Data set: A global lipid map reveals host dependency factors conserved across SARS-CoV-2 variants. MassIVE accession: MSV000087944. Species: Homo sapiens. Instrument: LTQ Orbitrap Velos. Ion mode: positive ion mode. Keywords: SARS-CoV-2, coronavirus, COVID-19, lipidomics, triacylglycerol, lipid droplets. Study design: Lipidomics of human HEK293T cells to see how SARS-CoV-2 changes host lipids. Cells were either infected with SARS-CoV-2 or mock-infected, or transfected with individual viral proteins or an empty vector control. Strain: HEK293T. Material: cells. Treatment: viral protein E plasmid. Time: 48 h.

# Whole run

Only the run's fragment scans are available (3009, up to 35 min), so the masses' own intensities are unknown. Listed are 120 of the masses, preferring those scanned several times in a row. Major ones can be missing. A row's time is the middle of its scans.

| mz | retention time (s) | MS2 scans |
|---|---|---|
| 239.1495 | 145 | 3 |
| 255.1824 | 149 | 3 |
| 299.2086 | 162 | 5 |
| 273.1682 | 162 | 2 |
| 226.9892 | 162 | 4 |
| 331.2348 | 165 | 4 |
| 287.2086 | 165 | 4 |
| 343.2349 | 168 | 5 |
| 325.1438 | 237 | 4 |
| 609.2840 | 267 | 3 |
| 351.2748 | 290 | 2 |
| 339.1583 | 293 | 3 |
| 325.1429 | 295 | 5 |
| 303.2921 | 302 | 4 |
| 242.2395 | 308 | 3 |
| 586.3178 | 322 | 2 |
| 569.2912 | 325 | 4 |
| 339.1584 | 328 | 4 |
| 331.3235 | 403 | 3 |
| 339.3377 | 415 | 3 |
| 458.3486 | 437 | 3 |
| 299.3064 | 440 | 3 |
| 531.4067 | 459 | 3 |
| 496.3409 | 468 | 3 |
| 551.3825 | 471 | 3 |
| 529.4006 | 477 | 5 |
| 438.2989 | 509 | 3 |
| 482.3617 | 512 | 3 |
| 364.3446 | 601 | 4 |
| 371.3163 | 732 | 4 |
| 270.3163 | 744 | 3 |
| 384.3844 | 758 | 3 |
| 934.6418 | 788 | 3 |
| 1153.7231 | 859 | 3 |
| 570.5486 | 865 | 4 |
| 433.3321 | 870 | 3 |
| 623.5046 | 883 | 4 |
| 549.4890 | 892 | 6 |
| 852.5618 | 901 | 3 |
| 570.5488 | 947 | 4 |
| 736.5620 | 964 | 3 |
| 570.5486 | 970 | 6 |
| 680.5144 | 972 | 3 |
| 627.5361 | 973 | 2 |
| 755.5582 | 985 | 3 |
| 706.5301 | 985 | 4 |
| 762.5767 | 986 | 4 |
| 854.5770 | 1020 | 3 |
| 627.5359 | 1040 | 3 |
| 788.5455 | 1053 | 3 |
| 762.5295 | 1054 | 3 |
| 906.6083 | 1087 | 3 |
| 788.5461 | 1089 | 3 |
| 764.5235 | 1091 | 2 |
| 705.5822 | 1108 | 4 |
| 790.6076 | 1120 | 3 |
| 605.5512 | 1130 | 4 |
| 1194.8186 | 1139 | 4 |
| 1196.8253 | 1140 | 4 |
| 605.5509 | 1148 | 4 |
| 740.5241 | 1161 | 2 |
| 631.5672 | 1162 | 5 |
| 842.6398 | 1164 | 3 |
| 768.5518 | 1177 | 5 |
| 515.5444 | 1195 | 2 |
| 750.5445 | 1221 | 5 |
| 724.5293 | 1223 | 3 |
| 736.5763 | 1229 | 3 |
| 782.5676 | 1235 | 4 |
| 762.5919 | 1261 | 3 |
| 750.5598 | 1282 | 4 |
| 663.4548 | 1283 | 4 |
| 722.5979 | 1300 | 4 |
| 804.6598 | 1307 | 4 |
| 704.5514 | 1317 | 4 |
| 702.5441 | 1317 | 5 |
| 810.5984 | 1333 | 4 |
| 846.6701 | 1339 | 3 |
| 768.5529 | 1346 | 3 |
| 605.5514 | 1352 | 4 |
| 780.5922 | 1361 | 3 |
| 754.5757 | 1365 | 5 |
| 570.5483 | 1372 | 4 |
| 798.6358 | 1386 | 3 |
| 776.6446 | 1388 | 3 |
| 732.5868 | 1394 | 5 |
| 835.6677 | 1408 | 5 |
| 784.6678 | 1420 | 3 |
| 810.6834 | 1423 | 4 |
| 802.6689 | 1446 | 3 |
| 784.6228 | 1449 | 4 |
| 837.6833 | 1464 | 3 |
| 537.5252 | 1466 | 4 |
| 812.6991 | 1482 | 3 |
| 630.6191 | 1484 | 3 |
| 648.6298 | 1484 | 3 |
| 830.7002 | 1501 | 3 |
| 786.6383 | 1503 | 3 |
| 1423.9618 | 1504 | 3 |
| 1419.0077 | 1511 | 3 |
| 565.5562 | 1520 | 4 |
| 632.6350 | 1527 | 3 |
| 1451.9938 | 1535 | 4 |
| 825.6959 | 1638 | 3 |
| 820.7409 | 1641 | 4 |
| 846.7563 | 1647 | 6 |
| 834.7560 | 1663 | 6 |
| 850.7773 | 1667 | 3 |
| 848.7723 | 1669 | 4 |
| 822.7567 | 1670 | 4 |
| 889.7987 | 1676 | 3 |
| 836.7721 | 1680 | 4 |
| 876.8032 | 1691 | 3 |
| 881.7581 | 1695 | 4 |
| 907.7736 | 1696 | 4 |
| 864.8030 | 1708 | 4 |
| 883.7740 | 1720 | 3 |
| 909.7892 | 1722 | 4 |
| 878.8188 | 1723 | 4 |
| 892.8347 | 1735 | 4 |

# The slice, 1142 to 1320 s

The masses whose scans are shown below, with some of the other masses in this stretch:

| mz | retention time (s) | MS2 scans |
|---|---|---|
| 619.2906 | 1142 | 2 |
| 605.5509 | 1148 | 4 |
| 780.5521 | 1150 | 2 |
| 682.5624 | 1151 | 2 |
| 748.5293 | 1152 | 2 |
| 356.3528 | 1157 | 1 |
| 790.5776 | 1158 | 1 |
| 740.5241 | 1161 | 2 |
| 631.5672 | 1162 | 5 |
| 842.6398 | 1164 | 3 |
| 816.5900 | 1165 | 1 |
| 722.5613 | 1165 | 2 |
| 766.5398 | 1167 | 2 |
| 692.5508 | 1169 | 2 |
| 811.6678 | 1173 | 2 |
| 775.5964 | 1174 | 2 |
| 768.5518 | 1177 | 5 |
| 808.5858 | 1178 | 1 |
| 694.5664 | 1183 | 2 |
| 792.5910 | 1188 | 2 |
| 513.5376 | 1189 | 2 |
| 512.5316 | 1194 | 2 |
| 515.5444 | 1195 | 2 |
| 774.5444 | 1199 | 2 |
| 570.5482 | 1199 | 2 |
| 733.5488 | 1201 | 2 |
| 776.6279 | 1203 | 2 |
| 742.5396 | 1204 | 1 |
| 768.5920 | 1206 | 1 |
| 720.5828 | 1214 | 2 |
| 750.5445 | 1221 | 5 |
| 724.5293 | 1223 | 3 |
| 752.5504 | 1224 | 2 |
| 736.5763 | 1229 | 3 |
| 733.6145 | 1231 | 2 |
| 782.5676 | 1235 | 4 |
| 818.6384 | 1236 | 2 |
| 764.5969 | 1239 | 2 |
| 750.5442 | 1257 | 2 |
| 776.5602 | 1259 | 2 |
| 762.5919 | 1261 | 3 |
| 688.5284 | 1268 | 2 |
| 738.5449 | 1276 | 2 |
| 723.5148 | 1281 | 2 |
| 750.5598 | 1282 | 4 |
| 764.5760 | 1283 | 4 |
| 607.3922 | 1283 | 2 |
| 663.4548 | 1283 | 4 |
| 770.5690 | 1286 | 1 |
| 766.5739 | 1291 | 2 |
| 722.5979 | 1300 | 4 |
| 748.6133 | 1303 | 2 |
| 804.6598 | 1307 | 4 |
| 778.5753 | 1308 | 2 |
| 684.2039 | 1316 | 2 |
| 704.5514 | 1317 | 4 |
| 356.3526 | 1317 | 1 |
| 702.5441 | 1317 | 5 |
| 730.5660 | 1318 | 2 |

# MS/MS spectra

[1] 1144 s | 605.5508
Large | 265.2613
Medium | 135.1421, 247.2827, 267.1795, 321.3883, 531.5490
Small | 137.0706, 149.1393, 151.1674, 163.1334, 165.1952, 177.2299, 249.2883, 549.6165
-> The ion is C39H73O4+. A better scan would help confirm this. Some main peaks are unassigned, so the spectrum may be mixed.

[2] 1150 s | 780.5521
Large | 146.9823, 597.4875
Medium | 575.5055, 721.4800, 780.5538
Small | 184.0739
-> C42H80NNaO8P+; most likely C42H80NO8P as [M+Na]+. No structure assigned. Confidence 0.83. Class: Glycerophospholipids.
Annotated peaks:
  146.9823 C2H5NaO4P+
  575.5055 C37H67O4+
  721.4800 C39H71NaO8P+ (loss of C3H9N)
  780.5538 precursor

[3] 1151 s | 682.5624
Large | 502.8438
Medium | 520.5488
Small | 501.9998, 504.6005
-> Reads as inorganic or metal-containing ion. Confidence 0.80.

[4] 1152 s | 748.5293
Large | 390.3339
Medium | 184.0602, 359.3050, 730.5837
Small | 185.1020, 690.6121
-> The ion is C43H75NO7P+. A better scan would help confirm this.

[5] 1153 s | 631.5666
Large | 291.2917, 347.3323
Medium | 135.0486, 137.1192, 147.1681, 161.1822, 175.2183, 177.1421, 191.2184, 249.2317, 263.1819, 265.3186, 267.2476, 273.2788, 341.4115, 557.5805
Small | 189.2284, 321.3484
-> Tentative composition C41H75O4+. Some main peaks are unassigned, so the spectrum may be mixed.

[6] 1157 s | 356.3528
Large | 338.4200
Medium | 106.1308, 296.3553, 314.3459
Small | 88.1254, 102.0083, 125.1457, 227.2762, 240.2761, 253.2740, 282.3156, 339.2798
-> The ion is C22H46NO2+. Some main peaks are unassigned, so the spectrum may be mixed.

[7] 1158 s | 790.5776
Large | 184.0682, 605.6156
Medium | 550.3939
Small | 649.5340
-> Tentative composition C46H81NO7P+. A better scan would help confirm this.

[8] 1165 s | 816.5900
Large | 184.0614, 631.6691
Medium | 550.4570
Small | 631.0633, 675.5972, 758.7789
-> Tentative composition C48H83NO7P+. A better scan would help confirm this. Confidence 0.57.
Annotated peaks:
  184.0614 C8H10NO4+

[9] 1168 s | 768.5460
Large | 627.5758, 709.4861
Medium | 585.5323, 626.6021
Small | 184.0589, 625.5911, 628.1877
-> Tentative composition C43H77NO8P+. The selected precursor is its M+2 isotope peak.

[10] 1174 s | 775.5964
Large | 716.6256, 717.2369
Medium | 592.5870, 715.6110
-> Tentative composition C42H84N2O8P+. A better scan would help confirm this.

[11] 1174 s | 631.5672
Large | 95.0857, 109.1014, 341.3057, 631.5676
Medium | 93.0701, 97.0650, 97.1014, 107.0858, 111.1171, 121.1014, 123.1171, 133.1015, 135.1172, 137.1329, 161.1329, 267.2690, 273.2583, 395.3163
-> C41H75O4+; most likely C41H76O5 as [M+H-H2O]+. No structure assigned. Confidence 0.91. Class: Glycerolipids.
Annotated peaks:
  93.0701 C7H9+
  95.0857 C7H11+
  97.0650 C6H9O+
  97.1014 C7H13+
  107.0858 C8H11+
  109.1014 C8H13+
  111.1171 C8H15+
  121.1014 C9H13+
  123.1171 C9H15+
  133.1015 C10H13+
  135.1172 C10H15+
  137.1329 C10H17+
  161.1329 C12H17+
  267.2690 C18H35O+
  273.2583 C20H33+
  341.3057 C21H41O3+
  395.3163 C24H43O4+
  631.5676 precursor

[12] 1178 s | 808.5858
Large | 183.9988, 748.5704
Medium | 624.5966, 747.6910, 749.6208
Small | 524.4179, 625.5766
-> Tentative composition C46H83NO8P+. A better scan would help confirm this.

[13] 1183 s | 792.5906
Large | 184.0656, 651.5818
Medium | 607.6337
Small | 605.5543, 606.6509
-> Tentative composition C46H83NO7P+. A better scan would help confirm this.

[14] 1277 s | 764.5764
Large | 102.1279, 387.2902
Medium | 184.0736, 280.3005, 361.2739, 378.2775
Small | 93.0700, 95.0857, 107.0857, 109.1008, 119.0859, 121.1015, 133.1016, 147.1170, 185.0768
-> Small ions: 119.0859 C9H11+, 102.1279 C6H16N+, 95.0857 C7H11+, 93.0700 C7H9+.

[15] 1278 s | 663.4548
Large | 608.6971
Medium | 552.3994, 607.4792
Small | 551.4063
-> The ion is C42H64O4P+. A better scan would help confirm this. Some main peaks are unassigned, so the spectrum may be mixed.

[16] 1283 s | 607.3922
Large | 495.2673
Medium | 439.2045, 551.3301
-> C38H56O4P+; most likely C38H55O4P as [M+H]+. No structure assigned. Confidence 0.88. Class: Organic phosphoric acids and derivatives.
Annotated peaks:
  439.2045 C26H32O4P+ (loss of C12H24)
  495.2673 C30H40O4P+ (loss of C8H16)
  551.3301 C34H48O4P+ (loss of C4H8)
Structure candidates for C38H55O4P [M+H]+, most likely first:
  CC(C)(C)c1ccc(OP(=O)(Oc2ccc(C(C)(C)C)cc2C(C)(C)C)Oc2ccc(C(C)(C)C)cc2C(C)(C)C)cc1 (in silico) (0.16)
  (2-tert-butylphenyl) bis(2,4-ditert-butylphenyl) phosphate, CC(C)(C)c1ccc(OP(=O)(Oc2ccccc2C(C)(C)C)Oc2ccc(C(C)(C)C)cc2C(C)(C)C)c(C(C)(C)C)c1 (0.04)
  none of these (0.80)

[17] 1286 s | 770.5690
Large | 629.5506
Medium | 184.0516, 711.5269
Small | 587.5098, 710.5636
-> Level 3: PE 38:3 | C43H80NO8P | [M+H]+.
Annotated peaks:
  184.0516 C12H8O2+•
  629.5506 C41H73O4+ (loss of C2H8NO4P)

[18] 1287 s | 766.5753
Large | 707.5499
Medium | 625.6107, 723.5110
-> Tentative composition C44H81NO7P+. Some main peaks are unassigned, so the spectrum may be mixed.

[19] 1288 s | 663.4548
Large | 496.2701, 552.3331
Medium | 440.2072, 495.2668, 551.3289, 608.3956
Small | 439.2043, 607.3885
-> [M+H]+ of C42H63O4P, probably Tris(2,4-di-tert-butylphenyl)phosphate, CC(C)(C)c1ccc(OP(=O)(Oc2ccc(C(C)(C)C)cc2C(C)(C)C)Oc2ccc(C(C)(C)C)cc2C(C)(C)C)c(C(C)(C)C)c1.

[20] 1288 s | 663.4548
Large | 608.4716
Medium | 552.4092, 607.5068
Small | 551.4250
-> The ion is C42H64O4P+. A better scan would help confirm this. Some main peaks are unassigned, so the spectrum may be mixed.

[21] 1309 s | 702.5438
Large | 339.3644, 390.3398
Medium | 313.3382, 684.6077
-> Tentative composition C39H77NO7P+. A better scan would help confirm this.

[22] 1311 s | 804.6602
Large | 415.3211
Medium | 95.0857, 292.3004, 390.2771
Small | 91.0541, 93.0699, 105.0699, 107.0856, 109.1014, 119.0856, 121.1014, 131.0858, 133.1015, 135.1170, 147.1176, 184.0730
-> Small ions: 121.1014 C9H13+, 107.0856 C8H11+, 95.0857 C7H11+, 93.0699 C7H9+, 91.0541 C7H7+.

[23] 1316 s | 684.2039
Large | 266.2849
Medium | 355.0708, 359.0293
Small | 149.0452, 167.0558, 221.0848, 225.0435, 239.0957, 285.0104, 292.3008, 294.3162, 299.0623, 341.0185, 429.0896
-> Reads as siloxane background ion. Confidence 0.95.

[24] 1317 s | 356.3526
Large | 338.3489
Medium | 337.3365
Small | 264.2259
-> Tentative composition C22H46NO2+. Some main peaks are unassigned, so the spectrum may be mixed.

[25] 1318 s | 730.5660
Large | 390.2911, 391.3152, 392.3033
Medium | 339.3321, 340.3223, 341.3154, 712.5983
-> Tentative composition C41H79NO7P+. The selected precursor is its M+2 isotope peak.

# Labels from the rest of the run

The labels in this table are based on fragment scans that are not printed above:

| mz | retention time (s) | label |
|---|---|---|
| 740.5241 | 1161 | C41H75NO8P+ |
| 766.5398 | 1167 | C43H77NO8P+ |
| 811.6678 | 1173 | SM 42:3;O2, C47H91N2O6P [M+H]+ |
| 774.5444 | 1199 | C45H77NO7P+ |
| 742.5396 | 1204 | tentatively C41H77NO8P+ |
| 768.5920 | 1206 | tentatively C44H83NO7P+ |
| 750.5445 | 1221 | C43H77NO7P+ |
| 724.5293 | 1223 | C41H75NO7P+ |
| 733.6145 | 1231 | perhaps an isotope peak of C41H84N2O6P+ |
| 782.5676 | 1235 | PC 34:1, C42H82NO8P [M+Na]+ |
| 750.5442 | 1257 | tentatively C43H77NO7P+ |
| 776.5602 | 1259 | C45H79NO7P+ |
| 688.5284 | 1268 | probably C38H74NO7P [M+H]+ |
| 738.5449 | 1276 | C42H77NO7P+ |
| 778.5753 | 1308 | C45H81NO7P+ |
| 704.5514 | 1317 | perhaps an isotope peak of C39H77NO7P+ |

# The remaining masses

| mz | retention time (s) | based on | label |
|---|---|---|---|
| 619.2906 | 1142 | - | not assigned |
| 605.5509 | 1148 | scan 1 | probably C39H73O4+ (the spectrum may be mixed) |
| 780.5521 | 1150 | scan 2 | probably C42H80NO8P [M+Na]+ |
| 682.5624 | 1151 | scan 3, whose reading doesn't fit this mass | not assigned |
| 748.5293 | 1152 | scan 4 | probably C43H75NO7P+ |
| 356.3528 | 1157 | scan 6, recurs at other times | probably C22H46NO2+ (the spectrum may be mixed) (perhaps background, or a peak's tail) |
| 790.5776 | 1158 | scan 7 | tentatively C46H81NO7P+ |
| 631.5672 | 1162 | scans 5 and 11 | probably C41H76O5 [M+H-H2O]+ |
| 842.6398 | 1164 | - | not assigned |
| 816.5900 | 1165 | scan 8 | tentatively C48H83NO7P+ |
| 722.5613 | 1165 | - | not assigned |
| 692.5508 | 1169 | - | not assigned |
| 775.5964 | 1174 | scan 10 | tentatively C42H84N2O8P+ |
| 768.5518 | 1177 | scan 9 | perhaps an isotope peak of C43H77NO8P+ |
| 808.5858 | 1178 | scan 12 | tentatively C46H83NO8P+ |
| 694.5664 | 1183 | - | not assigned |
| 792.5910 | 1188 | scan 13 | tentatively C46H83NO7P+ |
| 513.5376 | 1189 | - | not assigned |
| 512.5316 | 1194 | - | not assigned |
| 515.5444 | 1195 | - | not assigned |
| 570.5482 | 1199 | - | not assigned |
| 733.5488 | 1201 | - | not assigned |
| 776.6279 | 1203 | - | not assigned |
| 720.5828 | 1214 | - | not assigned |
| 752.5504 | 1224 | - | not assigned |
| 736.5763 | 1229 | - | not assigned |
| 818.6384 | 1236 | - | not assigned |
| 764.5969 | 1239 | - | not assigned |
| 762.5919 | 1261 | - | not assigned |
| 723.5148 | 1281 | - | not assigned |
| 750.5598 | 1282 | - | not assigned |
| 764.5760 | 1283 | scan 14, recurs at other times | not assigned (perhaps background, or a peak's tail) |
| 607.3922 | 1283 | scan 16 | probably C38H55O4P [M+H]+ |
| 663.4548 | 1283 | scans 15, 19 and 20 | likely Tris(2,4-di-tert-butylphenyl)phosphate, C42H63O4P [M+H]+, usually a lab contaminant |
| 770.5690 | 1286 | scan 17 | PE 38:3, C43H80NO8P [M+H]+ |
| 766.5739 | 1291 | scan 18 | tentatively C44H81NO7P+ (the spectrum may be mixed) |
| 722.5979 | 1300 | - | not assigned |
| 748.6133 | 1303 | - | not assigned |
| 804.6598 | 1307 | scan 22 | not assigned |
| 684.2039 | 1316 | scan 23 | probably a siloxane background ion |
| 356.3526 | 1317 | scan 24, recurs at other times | tentatively C22H46NO2+ (the spectrum may be mixed) (perhaps background, or a peak's tail) |
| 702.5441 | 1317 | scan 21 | tentatively C39H77NO7P+ |
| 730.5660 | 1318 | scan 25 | perhaps an isotope peak of C41H79NO7P+ |